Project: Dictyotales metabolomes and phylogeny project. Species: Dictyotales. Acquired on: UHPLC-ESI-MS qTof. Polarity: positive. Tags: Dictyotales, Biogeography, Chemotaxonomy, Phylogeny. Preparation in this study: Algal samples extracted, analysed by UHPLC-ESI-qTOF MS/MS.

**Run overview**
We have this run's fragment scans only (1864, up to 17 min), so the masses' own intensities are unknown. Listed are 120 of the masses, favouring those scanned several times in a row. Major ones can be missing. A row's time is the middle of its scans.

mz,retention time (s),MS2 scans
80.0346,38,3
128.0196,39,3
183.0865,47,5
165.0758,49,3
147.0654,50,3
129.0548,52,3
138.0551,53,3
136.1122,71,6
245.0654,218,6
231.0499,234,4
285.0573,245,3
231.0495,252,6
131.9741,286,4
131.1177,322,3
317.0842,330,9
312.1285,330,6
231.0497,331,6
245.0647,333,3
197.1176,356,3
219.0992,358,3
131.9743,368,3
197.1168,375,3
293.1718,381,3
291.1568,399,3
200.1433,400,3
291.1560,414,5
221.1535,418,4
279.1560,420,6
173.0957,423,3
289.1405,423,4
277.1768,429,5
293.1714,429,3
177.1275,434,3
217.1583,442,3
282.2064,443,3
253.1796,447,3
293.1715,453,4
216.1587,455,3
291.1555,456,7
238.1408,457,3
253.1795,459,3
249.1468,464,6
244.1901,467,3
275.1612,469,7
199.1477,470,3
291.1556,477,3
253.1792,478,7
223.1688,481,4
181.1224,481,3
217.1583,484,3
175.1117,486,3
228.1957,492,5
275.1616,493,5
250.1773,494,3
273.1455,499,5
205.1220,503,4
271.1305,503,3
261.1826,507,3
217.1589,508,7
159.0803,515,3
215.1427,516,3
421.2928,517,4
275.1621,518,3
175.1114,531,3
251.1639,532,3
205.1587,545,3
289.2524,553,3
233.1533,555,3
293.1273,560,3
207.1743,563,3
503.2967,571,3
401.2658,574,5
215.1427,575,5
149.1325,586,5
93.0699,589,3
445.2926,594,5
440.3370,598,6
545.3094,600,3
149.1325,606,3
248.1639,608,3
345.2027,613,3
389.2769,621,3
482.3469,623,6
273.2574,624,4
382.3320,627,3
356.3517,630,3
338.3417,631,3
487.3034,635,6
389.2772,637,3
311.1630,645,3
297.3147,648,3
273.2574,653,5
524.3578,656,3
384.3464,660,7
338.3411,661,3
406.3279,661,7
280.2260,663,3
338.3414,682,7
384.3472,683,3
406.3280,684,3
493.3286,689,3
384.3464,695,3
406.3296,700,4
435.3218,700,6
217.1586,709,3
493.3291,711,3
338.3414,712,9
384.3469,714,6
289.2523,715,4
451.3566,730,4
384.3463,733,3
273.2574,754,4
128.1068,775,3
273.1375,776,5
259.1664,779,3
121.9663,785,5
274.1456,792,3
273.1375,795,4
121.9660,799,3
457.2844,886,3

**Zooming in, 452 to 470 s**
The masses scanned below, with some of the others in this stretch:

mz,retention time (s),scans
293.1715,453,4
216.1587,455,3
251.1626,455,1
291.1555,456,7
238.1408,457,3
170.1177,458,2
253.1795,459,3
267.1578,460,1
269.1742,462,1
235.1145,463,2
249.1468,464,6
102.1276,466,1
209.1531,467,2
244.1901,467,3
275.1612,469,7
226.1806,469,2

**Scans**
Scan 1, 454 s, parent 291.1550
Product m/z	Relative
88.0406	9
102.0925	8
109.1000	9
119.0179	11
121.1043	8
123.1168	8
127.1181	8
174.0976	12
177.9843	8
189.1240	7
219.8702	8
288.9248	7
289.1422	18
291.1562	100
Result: Ion formula probably C15H24NaO4+. This scan alone may not settle the call.

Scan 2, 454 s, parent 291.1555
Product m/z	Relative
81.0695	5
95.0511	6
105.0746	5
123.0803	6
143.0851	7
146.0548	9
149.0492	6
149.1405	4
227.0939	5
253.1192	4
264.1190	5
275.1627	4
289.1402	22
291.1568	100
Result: Ion formula probably C15H24NaO4+.

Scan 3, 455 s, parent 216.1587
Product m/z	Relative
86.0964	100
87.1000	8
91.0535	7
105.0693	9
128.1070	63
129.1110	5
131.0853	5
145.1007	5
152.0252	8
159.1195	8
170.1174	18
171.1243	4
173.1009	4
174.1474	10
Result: Tentatively Ethyl 3-(N-butylacetamido)propionate, CCCCN(CCC(=O)OCC)C(C)=O (C11H21NO3, [M+H]+). (p = 0.57). Class: Carboxylic acids and derivatives. This scan alone may not settle the call.
Ranked candidates for C11H21NO3 [M+H]+: Ethyl 3-(N-butylacetamido)propionate, CCCCN(CCC(=O)OCC)C(C)=O, p=0.57; none of these, p=0.43
Peak assignments: 86.0964 C5H12N+; 91.0535 C7H7+; 105.0693 C8H9+; 128.1070 C7H14NO+ (C4H8O2 lost); 131.0853 C10H11+; 145.1007 C11H13+; 170.1174 C9H16NO2+ (C2H6O lost)

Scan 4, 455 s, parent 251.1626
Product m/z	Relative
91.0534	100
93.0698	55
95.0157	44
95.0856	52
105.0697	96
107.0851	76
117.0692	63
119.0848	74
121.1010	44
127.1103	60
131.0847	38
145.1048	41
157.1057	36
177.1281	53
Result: Low-mass fragments fit 121.1010 C9H13+, 117.0692 C9H9+, 107.0851 C8H11+, 105.0697 C8H9+, 95.0856 C7H11+, 93.0698 C7H9+. No confident formula. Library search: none.

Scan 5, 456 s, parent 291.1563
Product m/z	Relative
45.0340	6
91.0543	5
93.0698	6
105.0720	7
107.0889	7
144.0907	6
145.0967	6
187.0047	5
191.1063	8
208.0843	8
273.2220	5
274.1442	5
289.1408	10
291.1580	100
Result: Ion formula probably C15H24NaO4+.

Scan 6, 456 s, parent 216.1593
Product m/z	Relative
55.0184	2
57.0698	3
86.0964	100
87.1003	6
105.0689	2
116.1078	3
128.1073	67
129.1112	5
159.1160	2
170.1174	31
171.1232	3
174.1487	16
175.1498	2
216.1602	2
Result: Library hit: Ethyl 3-(N-butylacetamido)propionate; C11H21NO3; [M+H]+; CCCCN(CCC(=O)OCC)C(C)=O. A positional isomer or stereoisomer could give the same spectrum. Compound class: Organic acids and derivatives / Carboxylic acids and derivatives.
Peak assignments: 86.0964 C5H12N+; 116.1078 C6H14NO+ from *N(CCCC)C(C)=O; 128.1073 C7H14NO+ from *CN(CCCC)C(C)=O; 170.1174 C9H16NO2+ (C2H6O lost); 174.1487 C9H20NO2+ (C2H2O lost); 216.1602 C11H22NO3+ (precursor)

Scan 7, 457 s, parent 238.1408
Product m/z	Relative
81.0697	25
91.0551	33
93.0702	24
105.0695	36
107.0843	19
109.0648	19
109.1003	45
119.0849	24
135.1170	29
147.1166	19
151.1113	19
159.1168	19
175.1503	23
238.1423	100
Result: Comes out with scan 6, and together they fit one molecule, C11H21NO3, as [M+H]+ there and [M+Na]+ here. Tentatively Ethyl 3-(N-butylacetamido)propionate, CCCCN(CCC(=O)OCC)C(C)=O (C11H21NO3, [M+Na]+). This ion alone may not settle the call. (p = 0.54).
Peak assignments: 81.0697 C6H9+; 91.0551 C7H7+; 93.0702 C7H9+; 105.0695 C8H9+; 109.0648 C7H9O+; 109.1003 C8H13+; 119.0849 C9H11+; 135.1170 C10H15+; 147.1166 C11H15+; 151.1113 C10H15O+; 238.1423 C11H21NNaO3+ (precursor)

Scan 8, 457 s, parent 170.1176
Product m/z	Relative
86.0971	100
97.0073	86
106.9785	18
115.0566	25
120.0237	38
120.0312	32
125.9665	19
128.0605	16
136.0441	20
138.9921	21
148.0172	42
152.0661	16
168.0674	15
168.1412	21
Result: Composition C9H16NO2+; not identified further. May be an in-source fragment. Much of the strong signal is not assigned to this ion.

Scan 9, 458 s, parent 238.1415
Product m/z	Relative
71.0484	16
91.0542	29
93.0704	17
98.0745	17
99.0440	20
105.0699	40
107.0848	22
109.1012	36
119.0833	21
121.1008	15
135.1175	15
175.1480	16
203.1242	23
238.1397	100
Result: Elutes with scan 6, and the two masses fit one molecule, C11H21NO3, as [M+H]+ there and [M+Na]+ here. Going by this scan only: Low-mass fragments fit 121.1008 C9H13+, 109.1012 C8H13+, 99.0440 C5H7O2+. No confident formula. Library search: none.

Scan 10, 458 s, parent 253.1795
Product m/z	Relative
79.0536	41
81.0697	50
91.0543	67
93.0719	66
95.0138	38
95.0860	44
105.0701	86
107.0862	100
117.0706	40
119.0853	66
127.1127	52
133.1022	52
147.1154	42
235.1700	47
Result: Composition C15H25O3+; not identified further.

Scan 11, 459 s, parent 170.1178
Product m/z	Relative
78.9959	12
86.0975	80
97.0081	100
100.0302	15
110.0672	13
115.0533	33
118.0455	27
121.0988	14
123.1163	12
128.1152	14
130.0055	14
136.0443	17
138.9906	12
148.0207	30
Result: Composition C9H16NO2+; not identified further. May be an in-source fragment. Much of the strong signal is not assigned to this ion.

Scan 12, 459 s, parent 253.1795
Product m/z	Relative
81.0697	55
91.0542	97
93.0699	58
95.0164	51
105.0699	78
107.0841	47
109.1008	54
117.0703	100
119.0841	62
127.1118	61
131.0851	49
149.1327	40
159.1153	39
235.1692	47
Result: C15H25O3+; most likely C15H24O3 as [M+H]+. No structure assigned. (p = 0.91).
Peak assignments: 81.0697 C6H9+; 91.0542 C7H7+; 93.0699 C7H9+; 105.0699 C8H9+; 109.1008 C8H13+; 117.0703 C9H9+; 127.1118 C8H15O+; 131.0851 C10H11+; 149.1327 C11H17+; 235.1692 C15H23O2+ (H2O lost)

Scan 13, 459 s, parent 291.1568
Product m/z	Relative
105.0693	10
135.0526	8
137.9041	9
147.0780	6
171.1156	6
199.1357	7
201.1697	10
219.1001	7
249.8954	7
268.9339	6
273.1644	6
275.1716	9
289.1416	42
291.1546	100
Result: Low-mass fragments fit 105.0693 C8H9+. Formula candidates: C16H20N4Na+ 0.35. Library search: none.

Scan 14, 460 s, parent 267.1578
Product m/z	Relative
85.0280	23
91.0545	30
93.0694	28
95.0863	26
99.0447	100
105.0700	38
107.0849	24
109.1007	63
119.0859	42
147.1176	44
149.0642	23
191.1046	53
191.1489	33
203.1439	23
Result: C15H23O4+; most likely C15H22O4 as [M+H]+. No structure assigned. (p = 0.78).
Ranked candidates: CC1=COC2OC3(C)CCC4C(C)CCC1C24OO3 as [M+H]+, p=0.22; Dihydroartemisinin, CC1CCC2C(C)C(O)OC3OC4(C)CCC1C32OO4 as [M+H-H2O]+, p=0.05; none of these, p=0.73
Peak assignments: 85.0280 C4H5O2+; 91.0545 C7H7+; 93.0694 C7H9+; 95.0863 C7H11+; 99.0447 C5H7O2+; 105.0700 C8H9+; 107.0849 C8H11+; 109.1007 C8H13+; 119.0859 C9H11+; 147.1176 C11H15+

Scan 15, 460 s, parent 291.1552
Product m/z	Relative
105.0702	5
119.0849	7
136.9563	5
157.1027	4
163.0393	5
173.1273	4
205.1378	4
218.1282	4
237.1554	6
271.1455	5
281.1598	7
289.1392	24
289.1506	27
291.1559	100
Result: Ion formula probably C15H24NaO4+. This scan alone may not settle the call.

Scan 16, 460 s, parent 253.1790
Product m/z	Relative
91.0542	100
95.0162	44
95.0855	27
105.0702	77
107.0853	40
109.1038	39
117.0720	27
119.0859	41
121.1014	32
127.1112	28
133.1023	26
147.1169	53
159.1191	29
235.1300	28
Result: Composition C15H25O3+; not identified further.

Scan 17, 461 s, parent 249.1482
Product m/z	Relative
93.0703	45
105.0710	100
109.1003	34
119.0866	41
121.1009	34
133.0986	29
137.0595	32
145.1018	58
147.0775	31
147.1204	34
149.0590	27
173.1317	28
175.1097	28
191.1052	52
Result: Appears at about the same time as scan 14, and the two masses fit one molecule, C15H22O4, as [M+H]+ there and [M+H-H2O]+ here. That would make the ion C15H21O3+.

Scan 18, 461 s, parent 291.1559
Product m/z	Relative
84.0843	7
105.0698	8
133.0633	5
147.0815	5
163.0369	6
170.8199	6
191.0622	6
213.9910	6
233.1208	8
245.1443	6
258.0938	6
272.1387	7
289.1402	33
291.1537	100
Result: Ion formula probably C15H24NaO4+.

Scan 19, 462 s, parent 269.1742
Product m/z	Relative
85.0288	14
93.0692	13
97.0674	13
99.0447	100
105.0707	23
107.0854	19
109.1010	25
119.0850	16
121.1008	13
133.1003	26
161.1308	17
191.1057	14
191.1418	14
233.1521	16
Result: Composition C15H25O4+; not identified further. (p = 0.97).
Peak assignments: 85.0288 C4H5O2+; 93.0692 C7H9+; 99.0447 C5H7O2+; 105.0707 C8H9+; 107.0854 C8H11+; 109.1010 C8H13+; 119.0850 C9H11+; 121.1008 C9H13+; 133.1003 C10H13+; 191.1057 C12H15O2+

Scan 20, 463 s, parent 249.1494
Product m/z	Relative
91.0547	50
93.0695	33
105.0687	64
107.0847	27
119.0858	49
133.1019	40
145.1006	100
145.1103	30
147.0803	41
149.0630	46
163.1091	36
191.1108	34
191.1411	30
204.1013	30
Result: Elutes with scan 14, and the two masses fit one molecule, C15H22O4, as [M+H]+ there and [M+H-H2O]+ here. Without that clue: Low-mass fragments fit 145.1006 C11H13+, 119.0858 C9H11+, 93.0695 C7H9+. No confident formula. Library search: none.

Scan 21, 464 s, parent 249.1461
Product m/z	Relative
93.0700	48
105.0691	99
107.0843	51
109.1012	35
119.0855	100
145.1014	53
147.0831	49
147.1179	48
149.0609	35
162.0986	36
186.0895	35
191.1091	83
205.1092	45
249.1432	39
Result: Comes out with scan 14, and the two masses fit one molecule, C15H22O4, as [M+H]+ there and [M+H-H2O]+ here. Going by this scan only: Low-mass fragments fit 109.1012 C8H13+, 93.0700 C7H9+. No confident formula. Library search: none.

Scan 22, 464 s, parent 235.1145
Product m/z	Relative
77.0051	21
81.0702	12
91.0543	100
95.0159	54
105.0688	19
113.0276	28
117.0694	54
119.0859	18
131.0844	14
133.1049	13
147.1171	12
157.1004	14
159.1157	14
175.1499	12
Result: Low-mass fragments fit 147.1171 C11H15+, 119.0859 C9H11+, 117.0694 C9H9+, 91.0543 C7H7+, 81.0702 C6H9+. No confident formula. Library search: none.

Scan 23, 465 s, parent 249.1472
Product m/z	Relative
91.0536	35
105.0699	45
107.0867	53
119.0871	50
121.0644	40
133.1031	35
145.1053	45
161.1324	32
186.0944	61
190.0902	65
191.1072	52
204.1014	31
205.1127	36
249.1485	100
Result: Elutes with scan 14, and together they fit one molecule, C15H22O4, as [M+H]+ there and [M+H-H2O]+ here. The ion is then C15H21O3+.

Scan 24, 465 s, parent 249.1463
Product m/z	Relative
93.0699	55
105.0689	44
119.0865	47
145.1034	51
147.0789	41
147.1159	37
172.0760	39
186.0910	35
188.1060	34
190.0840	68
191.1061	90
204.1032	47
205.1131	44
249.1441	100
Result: Appears at about the same time as scan 14, and the two masses fit one molecule, C15H22O4, as [M+H]+ there and [M+H-H2O]+ here. Going by this scan only: Low-mass fragments fit 93.0699 C7H9+. No confident formula. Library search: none.

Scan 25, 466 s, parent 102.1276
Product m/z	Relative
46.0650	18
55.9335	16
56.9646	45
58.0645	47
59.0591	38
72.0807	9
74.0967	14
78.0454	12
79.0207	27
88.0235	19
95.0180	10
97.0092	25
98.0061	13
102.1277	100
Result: Tentatively Triethylamine, CCN(CC)CC (C6H15N, [M+H]+). Much of the strong signal is not assigned to this ion.

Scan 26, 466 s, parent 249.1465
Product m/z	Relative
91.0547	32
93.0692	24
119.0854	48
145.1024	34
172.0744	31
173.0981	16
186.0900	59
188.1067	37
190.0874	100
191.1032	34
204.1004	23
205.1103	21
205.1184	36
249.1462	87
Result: Appears at about the same time as scan 14, and the two masses fit one molecule, C15H22O4, as [M+H]+ there and [M+H-H2O]+ here. From this scan alone: Low-mass fragments fit 119.0854 C9H11+. No confident formula. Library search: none.

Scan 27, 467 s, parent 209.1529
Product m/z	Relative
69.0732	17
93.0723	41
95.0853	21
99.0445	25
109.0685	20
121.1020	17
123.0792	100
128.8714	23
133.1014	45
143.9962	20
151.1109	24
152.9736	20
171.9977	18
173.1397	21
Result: C13H21O2+; most likely C13H20O2 as [M+H]+. No structure assigned. Much of the strong signal is not assigned to this ion.

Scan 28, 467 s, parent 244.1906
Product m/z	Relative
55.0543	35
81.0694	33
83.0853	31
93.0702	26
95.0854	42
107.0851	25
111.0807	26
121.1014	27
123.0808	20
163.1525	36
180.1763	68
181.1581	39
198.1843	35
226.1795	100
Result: Composition C13H26NO3+; not identified further. (p = 0.97).
Peak assignments: 55.0543 C4H7+; 81.0694 C6H9+; 83.0853 C6H11+; 93.0702 C7H9+; 95.0854 C7H11+; 107.0851 C8H11+; 111.0807 C7H11O+; 121.1014 C9H13+; 123.0808 C8H11O+; 181.1581 C12H21O+ (CH5NO2 lost); 198.1843 C12H24NO+ (CH2O2 lost); 226.1795 C13H24NO2+ (H2O lost)

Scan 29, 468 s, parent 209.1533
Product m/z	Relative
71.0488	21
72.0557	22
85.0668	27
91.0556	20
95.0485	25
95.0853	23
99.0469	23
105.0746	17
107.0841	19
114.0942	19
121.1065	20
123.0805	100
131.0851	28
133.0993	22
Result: Composition C13H21O2+; not identified further. Much of the strong signal is not assigned to this ion.

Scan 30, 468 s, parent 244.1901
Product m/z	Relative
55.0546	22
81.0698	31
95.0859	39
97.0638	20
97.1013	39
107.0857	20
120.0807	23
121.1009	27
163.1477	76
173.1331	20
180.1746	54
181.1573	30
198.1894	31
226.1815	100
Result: C13H26NO3+; most likely C13H25NO3 as [M+H]+. No structure assigned. (p = 0.92). Class: Fatty Acyls.
Ranked candidates for C13H25NO3 [M+H]+: 13-amino-13-oxotridecanoic acid, NC(=O)CCCCCCCCCCCC(=O)O (in silico), p=0.21; none of these, p=0.79
Peak assignments: 55.0546 C4H7+; 81.0698 C6H9+; 95.0859 C7H11+; 97.0638 C6H9O+; 97.1013 C7H13+; 107.0857 C8H11+; 120.0807 C8H10N+; 121.1009 C9H13+; 163.1477 C12H19+; 173.1331 C13H17+; 180.1746 C12H22N+ (CH2O2 + H2O lost)

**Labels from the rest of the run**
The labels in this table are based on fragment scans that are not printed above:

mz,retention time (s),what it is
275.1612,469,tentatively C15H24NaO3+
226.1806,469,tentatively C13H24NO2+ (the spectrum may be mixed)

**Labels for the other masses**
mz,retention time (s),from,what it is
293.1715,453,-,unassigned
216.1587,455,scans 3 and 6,"putatively Ethyl 3-(N-butylacetamido)propionate, C11H21NO3 [M+H]+"
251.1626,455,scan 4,unassigned
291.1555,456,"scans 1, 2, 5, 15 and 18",tentatively C15H24NaO4+
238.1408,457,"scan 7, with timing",probably [M+Na]+ of the molecule that gives 216.1587 (putatively Ethyl 3-(N-butylacetamido)propionate)
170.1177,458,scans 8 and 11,probably C9H16NO2+ (the spectrum may be mixed)
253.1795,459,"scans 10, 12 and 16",probably C15H24O3 [M+H]+
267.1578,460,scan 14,probably C15H22O4 [M+H]+
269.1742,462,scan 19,C15H25O4+
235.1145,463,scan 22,unassigned
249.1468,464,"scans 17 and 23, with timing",probably [M+H-H2O]+ of the molecule that gives 267.1578 (C15H22O4)
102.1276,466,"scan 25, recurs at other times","tentatively Triethylamine, C6H15N [M+H]+ (the spectrum may be mixed), usually a lab contaminant (perhaps background, or a peak's tail)"
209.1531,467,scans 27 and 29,probably C13H20O2 [M+H]+ (the spectrum may be mixed)
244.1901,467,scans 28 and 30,probably C13H25NO3 [M+H]+

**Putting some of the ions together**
- At 455 s, 2 masses probably come from one molecule, putatively Ethyl 3-(N-butylacetamido)propionate (C11H21NO3): 216.1587 [M+H]+ and 238.1408 [M+Na]+.
- At 460 s, 2 masses probably come from one molecule, C15H22O4: 267.1578 [M+H]+ and 249.1468 [M+H-H2O]+.